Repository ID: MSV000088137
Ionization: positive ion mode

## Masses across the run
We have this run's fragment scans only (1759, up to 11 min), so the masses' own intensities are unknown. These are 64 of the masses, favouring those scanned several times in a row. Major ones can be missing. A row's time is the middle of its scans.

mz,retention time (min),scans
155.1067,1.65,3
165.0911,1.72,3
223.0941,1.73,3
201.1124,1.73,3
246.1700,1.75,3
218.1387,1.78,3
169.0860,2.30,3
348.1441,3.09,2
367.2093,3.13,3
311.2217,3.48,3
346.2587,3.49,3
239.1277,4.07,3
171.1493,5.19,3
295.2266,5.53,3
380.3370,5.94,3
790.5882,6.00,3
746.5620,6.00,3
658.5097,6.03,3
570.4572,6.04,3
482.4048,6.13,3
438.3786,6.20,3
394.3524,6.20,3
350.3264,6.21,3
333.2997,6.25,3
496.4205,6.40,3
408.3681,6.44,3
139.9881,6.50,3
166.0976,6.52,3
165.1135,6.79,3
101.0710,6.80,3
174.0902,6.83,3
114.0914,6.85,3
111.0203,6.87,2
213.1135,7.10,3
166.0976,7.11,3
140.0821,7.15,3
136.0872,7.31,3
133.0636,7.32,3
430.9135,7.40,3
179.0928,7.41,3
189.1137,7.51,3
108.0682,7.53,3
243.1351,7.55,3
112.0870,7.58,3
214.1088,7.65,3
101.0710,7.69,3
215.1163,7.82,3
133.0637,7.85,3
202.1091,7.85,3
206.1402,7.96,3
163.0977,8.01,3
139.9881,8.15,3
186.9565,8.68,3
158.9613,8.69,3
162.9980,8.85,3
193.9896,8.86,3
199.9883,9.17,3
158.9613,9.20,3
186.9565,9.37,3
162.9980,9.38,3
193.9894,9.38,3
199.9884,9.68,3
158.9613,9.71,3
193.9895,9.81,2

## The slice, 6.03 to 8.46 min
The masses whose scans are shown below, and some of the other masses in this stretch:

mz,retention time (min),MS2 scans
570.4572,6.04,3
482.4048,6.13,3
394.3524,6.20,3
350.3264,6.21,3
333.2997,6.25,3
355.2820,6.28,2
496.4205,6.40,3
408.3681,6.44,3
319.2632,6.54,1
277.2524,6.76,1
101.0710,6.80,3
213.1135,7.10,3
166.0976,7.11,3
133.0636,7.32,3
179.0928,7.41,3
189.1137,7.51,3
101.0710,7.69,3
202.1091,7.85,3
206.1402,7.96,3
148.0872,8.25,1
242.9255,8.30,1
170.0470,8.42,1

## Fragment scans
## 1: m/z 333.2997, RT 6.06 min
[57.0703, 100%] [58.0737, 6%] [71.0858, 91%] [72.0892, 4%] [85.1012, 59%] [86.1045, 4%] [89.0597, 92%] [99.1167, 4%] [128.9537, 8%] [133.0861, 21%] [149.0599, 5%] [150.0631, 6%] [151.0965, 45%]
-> Tentatively 2-[2-(2-tridecoxyethoxy)ethoxy]ethanol, CCCCCCCCCCCCCOCCOCCOCCO or a related isomer (C19H40O4, [M+H]+). Confidence 0.64. Class: Organooxygen compounds.
Assigned peaks:
- 151.0965 C6H15O4+
- 99.1167 C7H15+
- 85.1012 C6H13+
- 71.0858 C5H11+
- 57.0703 C4H9+

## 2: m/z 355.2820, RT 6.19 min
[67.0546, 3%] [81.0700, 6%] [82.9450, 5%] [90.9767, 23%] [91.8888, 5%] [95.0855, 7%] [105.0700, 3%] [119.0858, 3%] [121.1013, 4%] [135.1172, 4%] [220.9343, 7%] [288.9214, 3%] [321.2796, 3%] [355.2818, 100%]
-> Comes out with scan 1, and together they fit one molecule, C19H40O4, as [M+H]+ there and [M+Na]+ here. So this ion is probably C19H40NaO4+.

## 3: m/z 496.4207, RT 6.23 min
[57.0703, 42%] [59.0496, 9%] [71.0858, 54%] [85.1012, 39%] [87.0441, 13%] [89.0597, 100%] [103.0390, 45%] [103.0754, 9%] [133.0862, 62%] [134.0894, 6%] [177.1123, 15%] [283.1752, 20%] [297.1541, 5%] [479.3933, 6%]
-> Tentatively 3,6,9,12,15,18-Hexaoxadotriacontan-1-ol, CCCCCCCCCCCCCCOCCOCCOCCOCCOCCOCCO or a related isomer (C26H54O7, [M+NH4]+). Confidence 0.56. Class: Organooxygen compounds.
Assigned peaks:
- 479.3933 C26H55O7+ (loss of NH3)
- 283.1752 C12H27O7+
- 103.0754 C5H11O2+
- 103.0390 C4H7O3+
- 87.0441 C4H7O2+
- 85.1012 C6H13+
- 71.0858 C5H11+
- 59.0496 C3H7O+
- 57.0703 C4H9+

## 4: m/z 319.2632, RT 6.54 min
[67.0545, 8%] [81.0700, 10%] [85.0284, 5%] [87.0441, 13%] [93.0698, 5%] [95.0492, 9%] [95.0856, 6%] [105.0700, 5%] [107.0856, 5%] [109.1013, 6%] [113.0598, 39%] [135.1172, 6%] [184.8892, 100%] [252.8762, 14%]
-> Best ion formula, uncertain: C21H35O2+. Some main peaks are unassigned, so the spectrum may be mixed.

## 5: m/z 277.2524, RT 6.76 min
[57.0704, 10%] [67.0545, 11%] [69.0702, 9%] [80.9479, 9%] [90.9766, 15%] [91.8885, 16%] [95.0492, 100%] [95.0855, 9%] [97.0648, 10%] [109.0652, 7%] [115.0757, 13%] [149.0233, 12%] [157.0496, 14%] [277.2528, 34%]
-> Best ion formula, uncertain: C19H33O+. Confidence 0.86.
Assigned peaks:
- 277.2528 C19H33O+ (precursor)
- 109.0652 C7H9O+
- 97.0648 C6H9O+
- 95.0855 C7H11+
- 95.0492 C6H7O+
- 69.0702 C5H9+
- 67.0545 C5H7+
- 57.0704 C4H9+

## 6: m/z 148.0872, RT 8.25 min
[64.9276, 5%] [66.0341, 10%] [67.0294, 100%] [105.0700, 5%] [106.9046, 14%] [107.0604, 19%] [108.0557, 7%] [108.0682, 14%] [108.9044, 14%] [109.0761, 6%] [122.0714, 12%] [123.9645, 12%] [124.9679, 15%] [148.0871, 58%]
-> Best ion formula, uncertain: C8H10N3+. Confidence 0.88.
Assigned peaks:
- 148.0871 C8H10N3+ (precursor)
- 122.0714 C6H8N3+ (loss of C2H2)
- 109.0761 C6H9N2+ (loss of C2HN)
- 108.0682 C6H8N2+•
- 108.0557 C5H6N3+ (loss of C3H4)
- 107.0604 C6H7N2+ (loss of C2H3N)
- 67.0294 C3H3N2+ (loss of C5H7N)
- 66.0341 C4H4N+ (loss of C4H6N2)

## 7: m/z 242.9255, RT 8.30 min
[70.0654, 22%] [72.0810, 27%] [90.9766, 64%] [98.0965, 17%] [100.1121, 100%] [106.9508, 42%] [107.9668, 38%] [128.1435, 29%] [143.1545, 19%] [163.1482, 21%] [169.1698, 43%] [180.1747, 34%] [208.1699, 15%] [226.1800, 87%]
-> Likely salt cluster ion: C3HO4F3Na2K+. A better scan would help confirm this. Confidence 0.94.

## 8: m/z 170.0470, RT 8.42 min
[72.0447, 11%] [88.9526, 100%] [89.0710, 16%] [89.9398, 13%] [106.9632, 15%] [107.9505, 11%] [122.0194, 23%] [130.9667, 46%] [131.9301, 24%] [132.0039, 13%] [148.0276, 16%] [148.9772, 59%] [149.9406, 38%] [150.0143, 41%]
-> Fragments with one fitting formula: 72.0447 C3H6NO+.

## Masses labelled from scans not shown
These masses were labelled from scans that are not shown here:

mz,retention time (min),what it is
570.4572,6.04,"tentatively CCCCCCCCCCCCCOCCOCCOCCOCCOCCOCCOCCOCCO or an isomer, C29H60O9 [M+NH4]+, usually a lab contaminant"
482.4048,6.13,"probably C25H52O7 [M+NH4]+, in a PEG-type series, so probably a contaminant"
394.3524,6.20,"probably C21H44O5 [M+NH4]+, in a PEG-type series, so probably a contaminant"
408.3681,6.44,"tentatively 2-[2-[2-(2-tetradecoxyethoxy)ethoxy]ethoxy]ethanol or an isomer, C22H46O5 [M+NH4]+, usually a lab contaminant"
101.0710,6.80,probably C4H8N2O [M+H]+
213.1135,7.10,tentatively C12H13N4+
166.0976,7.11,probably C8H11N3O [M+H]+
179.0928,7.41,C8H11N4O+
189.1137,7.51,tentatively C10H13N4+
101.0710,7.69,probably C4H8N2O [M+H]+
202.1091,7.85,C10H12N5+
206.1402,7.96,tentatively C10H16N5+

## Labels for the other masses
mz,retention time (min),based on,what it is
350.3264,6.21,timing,"probably [M+NH4]+ of the molecule that gives 333.2997 (tentatively 2-[2-(2-tridecoxyethoxy)ethoxy]ethanol or an isomer), usually a lab contaminant"
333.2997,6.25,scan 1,"tentatively 2-[2-(2-tridecoxyethoxy)ethoxy]ethanol or an isomer, C19H40O4 [M+H]+, usually a lab contaminant"
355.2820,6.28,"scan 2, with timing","probably [M+Na]+ of the molecule that gives 333.2997 (tentatively 2-[2-(2-tridecoxyethoxy)ethoxy]ethanol or an isomer), usually a lab contaminant"
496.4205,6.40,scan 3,"tentatively 3,6,9,12,15,18-Hexaoxadotriacontan-1-ol or an isomer, C26H54O7 [M+NH4]+, usually a lab contaminant"
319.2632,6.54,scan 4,tentatively C21H35O2+ (the spectrum may be mixed)
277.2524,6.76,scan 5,tentatively C19H33O+
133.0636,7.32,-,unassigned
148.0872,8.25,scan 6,tentatively C8H10N3+
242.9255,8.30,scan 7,probably a salt cluster ion
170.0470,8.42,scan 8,unassigned

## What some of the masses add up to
- At 6.25 min, 3 masses probably come from one molecule, tentatively 2-[2-(2-tridecoxyethoxy)ethoxy]ethanol or an isomer (C19H40O4), usually a lab contaminant: 333.2997 [M+H]+, 355.2820 [M+Na]+ and 350.3264 [M+NH4]+.